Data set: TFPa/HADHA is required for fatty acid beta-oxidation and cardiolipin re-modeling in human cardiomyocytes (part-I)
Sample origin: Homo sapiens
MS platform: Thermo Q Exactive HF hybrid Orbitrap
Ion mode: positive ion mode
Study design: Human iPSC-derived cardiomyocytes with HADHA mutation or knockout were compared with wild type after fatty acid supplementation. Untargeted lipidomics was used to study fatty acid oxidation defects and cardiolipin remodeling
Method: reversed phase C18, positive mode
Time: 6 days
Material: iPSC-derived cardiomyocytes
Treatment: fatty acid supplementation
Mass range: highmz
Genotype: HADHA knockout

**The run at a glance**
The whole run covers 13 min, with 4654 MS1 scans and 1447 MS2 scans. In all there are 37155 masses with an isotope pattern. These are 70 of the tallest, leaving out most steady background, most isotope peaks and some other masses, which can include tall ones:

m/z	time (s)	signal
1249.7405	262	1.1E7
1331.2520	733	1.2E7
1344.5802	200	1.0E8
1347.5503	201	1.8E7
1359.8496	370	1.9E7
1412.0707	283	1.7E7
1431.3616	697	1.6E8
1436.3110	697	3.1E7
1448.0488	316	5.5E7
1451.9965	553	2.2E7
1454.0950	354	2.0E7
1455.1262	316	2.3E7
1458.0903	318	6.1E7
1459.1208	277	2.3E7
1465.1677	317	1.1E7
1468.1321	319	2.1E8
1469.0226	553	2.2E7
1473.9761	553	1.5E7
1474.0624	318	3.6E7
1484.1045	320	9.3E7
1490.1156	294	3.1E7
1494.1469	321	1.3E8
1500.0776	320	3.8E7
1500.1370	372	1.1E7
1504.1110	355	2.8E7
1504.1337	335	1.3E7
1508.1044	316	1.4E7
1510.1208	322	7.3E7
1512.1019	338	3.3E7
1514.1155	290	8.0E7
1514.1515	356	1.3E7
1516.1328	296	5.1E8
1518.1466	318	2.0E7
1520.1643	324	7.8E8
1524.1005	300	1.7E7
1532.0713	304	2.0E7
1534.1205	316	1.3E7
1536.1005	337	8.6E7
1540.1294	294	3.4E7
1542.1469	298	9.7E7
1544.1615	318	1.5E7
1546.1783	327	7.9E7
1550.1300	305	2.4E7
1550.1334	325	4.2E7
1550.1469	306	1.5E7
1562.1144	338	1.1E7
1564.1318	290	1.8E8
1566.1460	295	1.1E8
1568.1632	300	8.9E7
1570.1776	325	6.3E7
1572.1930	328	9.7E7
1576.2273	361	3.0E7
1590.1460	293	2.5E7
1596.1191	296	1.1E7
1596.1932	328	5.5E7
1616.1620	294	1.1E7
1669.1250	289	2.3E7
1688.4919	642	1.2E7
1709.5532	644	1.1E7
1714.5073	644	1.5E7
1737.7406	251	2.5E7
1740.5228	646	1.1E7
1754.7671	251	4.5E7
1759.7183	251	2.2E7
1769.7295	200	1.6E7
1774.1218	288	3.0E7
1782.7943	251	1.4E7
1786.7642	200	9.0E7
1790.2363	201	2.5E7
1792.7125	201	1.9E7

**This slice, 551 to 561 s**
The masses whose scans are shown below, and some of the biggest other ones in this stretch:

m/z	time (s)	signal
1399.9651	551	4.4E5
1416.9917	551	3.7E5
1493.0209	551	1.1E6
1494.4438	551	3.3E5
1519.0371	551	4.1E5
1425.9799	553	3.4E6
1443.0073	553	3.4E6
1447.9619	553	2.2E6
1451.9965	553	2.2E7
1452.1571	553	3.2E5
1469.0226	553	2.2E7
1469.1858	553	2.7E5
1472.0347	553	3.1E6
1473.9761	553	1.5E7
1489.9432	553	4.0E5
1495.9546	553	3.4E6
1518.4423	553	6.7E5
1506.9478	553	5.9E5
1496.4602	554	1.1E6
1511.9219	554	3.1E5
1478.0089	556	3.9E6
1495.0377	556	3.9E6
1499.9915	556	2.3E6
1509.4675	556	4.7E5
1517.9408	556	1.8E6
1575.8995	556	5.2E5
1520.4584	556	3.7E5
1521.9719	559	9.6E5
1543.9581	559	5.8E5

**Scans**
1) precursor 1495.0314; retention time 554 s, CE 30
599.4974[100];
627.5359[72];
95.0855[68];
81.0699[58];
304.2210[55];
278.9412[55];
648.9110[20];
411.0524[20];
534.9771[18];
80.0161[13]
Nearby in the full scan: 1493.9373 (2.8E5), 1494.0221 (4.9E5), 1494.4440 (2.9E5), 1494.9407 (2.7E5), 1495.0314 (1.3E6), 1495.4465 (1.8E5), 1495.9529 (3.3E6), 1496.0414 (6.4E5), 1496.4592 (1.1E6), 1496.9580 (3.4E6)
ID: Tentative composition C83H150NO17P2+. A better scan would help confirm this.

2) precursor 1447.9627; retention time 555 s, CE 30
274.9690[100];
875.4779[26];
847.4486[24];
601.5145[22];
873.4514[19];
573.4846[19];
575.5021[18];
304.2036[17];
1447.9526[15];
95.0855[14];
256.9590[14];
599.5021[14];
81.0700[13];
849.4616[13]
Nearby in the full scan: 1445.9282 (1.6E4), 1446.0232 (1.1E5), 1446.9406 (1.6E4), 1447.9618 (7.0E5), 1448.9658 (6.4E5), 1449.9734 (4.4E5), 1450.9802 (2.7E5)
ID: Tentative composition C79H142NaO17P2+.
Peak formulas, by exact mass:
- 1447.9526 C79H142NaO17P2+ precursor
- 304.2036 C19H28O3+•
- 274.9690 C3H10NaO9P2+
- 256.9590 C3H8NaO8P2+
- 95.0855 C7H11+
- 81.0700 C6H9+

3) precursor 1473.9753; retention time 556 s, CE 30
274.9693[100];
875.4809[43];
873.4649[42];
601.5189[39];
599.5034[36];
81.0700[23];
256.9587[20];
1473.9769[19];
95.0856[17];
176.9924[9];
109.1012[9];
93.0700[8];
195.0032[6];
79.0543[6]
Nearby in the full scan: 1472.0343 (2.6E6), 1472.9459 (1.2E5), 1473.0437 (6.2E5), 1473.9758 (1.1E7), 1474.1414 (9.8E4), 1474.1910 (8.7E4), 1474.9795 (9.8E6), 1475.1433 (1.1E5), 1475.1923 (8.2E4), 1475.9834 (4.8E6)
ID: Likely the lipid CL 72:7 (C81H144O17P2, [M+Na]+).
Peak formulas, by exact mass:
- 1473.9769 C81H144NaO17P2+ precursor
- 274.9693 C3H10NaO9P2+
- 256.9587 C3H8NaO8P2+
- 195.0032 C3H9NaO6P+
- 176.9924 C3H7NaO5P+
- 109.1012 C8H13+
- 95.0856 C7H11+
- 93.0700 C7H9+
- 81.0700 C6H9+
- 79.0543 C6H7+

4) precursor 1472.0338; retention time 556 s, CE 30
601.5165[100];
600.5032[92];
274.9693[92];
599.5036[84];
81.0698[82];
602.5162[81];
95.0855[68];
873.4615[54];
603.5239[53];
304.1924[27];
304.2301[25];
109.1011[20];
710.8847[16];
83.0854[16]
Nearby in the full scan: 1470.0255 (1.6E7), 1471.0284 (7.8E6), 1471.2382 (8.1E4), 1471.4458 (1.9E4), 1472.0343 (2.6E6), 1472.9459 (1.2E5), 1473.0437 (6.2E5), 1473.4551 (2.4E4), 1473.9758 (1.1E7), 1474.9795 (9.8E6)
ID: Low-mass fragments fit 109.1011 C8H13+, 95.0855 C7H11+, 83.0854 C6H11+, 81.0698 C6H9+.

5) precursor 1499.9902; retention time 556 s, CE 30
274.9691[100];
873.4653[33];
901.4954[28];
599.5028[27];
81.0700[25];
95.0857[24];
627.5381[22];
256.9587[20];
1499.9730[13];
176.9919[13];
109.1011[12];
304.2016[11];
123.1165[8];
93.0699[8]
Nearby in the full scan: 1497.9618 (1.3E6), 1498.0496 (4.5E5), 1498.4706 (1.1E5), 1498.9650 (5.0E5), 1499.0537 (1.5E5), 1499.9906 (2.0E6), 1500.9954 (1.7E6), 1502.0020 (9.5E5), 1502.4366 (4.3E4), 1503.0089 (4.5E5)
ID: Comes out with scan 1, and the two masses fit one molecule, C83H146O17P2, as [M+NH4]+ there and [M+Na]+ here. So this ion is probably C83H146NaO17P2+.
Peak formulas, by exact mass:
- 274.9691 C3H10NaO9P2+
- 256.9587 C3H8NaO8P2+
- 176.9919 C3H7NaO5P+
- 123.1165 C9H15+
- 109.1011 C8H13+
- 95.0857 C7H11+
- 93.0699 C7H9+
- 81.0700 C6H9+

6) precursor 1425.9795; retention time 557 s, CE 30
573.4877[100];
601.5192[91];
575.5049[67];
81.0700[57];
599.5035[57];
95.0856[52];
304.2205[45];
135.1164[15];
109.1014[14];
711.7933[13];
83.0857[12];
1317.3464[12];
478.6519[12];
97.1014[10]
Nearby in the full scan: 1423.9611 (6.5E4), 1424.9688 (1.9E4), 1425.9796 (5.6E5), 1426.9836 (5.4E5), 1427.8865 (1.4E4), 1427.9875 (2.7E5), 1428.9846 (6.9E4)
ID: Appears at about the same time as scan 2, and the two masses fit one molecule, C79H142O17P2, as [M+Na]+ there and [M+H]+ here. That would make the ion C79H143O17P2+.

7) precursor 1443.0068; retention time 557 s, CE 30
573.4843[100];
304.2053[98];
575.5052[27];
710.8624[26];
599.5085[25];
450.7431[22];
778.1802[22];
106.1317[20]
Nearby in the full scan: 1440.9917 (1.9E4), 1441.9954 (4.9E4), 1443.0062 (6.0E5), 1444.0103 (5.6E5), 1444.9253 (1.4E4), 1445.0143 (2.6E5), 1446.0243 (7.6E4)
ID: Comes out with scan 2, and the two masses fit one molecule, C79H142O17P2, as [M+Na]+ there and [M+NH4]+ here. The ion is then C79H146NO17P2+.

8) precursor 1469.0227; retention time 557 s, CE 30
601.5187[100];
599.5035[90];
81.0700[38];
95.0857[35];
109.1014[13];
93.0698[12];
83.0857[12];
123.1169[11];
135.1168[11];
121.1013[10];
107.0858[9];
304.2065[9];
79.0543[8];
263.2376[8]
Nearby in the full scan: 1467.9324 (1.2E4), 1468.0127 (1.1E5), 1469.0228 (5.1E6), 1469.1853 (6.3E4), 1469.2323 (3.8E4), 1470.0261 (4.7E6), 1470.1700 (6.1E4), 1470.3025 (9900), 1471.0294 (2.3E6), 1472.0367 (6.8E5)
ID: Elutes with scan 3, and the two masses fit one molecule, C81H144O17P2, as [M+Na]+ there and [M+NH4]+ here. That would make the ion C81H148NO17P2+.

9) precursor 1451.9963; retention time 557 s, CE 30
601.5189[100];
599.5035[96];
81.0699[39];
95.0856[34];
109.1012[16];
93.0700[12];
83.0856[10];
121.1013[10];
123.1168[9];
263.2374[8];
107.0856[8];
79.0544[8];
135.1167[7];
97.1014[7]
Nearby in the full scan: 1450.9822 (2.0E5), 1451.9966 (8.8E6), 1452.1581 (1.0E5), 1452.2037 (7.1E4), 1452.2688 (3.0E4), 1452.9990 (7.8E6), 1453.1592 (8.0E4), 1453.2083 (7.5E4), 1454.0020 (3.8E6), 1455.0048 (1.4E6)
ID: Appears at about the same time as scan 3, and together they fit one molecule, C81H144O17P2, as [M+Na]+ there and [M+H]+ here. That would make the ion C81H145O17P2+.

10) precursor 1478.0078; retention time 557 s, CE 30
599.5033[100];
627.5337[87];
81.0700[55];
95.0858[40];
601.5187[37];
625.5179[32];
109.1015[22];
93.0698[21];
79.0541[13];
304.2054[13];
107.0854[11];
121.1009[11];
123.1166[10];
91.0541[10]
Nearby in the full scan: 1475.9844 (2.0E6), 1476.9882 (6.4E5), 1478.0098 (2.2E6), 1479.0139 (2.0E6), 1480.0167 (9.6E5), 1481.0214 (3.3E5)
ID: Comes out with scan 1, and the two masses fit one molecule, C83H146O17P2, as [M+NH4]+ there and [M+H]+ here. That would make the ion C83H147O17P2+.

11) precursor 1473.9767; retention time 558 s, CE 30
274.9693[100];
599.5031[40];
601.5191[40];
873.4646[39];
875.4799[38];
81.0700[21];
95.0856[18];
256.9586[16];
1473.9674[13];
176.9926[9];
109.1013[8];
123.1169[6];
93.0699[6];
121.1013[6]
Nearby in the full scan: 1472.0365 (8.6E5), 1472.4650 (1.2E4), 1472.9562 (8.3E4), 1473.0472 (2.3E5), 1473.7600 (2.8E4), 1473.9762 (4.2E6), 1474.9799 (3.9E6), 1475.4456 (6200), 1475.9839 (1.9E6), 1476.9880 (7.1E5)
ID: Likely the lipid CL 72:7 (C81H144O17P2, [M+Na]+).

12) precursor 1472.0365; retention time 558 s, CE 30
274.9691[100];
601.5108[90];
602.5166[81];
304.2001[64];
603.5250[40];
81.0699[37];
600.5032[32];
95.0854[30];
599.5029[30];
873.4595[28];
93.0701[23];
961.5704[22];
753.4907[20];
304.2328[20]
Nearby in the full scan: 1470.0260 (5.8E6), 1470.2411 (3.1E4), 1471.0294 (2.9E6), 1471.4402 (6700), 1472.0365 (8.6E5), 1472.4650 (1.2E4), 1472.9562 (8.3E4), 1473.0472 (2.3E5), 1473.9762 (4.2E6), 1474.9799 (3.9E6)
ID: Tentative composition C81H150NO17P2+. The selected precursor is its M+1 isotope peak.

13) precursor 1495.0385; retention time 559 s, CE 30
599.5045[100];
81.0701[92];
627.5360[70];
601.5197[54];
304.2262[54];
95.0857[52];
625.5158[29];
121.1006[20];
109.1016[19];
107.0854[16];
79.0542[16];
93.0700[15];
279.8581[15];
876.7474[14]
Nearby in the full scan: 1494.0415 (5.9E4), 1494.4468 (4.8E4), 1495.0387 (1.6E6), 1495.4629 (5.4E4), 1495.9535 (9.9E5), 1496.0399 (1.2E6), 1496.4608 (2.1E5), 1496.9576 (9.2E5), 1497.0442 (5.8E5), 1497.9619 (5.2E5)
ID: Tentative composition C83H150NO17P2+.

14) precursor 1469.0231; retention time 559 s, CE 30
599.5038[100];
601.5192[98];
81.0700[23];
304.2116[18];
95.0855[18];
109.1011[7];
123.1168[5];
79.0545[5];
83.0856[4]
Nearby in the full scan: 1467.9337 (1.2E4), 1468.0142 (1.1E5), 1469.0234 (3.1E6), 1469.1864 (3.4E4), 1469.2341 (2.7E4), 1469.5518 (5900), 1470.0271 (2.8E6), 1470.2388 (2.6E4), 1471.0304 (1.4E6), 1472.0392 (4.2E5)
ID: Elutes with scan 3, and together they fit one molecule, C81H144O17P2, as [M+Na]+ there and [M+NH4]+ here. That would make the ion C81H148NO17P2+.

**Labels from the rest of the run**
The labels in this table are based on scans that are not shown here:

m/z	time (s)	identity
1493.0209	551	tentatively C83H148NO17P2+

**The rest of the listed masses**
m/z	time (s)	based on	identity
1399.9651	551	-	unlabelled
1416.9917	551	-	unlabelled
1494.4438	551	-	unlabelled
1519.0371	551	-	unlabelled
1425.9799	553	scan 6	tentatively C79H143O17P2+ (the spectrum may be mixed), which with 1447.9619 and 1443.0073 fits [M+H]+ of C79H142O17P2
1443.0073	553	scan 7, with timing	probably [M+NH4]+ of the molecule that gives 1425.9799 (tentatively C79H142O17P2)
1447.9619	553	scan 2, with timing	probably [M+Na]+ of the molecule that gives 1425.9799 (tentatively C79H142O17P2)
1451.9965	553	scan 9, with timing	probably [M+H]+ of the molecule that gives 1473.9761 (likely CL 72:7)
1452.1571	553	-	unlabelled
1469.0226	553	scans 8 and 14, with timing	probably [M+NH4]+ of the molecule that gives 1473.9761 (likely CL 72:7)
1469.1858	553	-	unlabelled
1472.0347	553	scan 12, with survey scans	probably an isotope peak of 1469.0226
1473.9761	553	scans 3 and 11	likely CL 72:7, C81H144O17P2 [M+Na]+
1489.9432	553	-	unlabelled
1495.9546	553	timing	probably [M+2Na-H]+ of the molecule that gives 1473.9761 (likely CL 72:7)
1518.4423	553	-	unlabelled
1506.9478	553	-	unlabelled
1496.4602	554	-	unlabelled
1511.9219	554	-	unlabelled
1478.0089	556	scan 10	tentatively C83H147O17P2+ (the spectrum may be mixed), which with 1499.9915 and 1495.0377 fits [M+H]+ of C83H146O17P2
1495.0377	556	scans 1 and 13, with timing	probably [M+NH4]+ of the molecule that gives 1478.0089 (tentatively C83H146O17P2)
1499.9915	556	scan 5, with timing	probably [M+Na]+ of the molecule that gives 1478.0089 (tentatively C83H146O17P2)
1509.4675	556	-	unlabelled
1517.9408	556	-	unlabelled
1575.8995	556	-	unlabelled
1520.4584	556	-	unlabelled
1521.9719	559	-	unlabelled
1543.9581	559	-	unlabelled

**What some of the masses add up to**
- At 553 s, 4 masses probably come from one molecule, likely CL 72:7 (C81H144O17P2): 1473.9761 [M+Na]+, 1451.9965 [M+H]+, 1469.0226 [M+NH4]+ and 1495.9546 [M+2Na-H]+.
- At 553 s, 3 masses probably come from one molecule, C79H142O17P2: 1425.9799 [M+H]+, 1447.9619 [M+Na]+ and 1443.0073 [M+NH4]+.
- At 556 s, 3 masses probably come from one molecule, C83H146O17P2: 1478.0089 [M+H]+, 1499.9915 [M+Na]+ and 1495.0377 [M+NH4]+.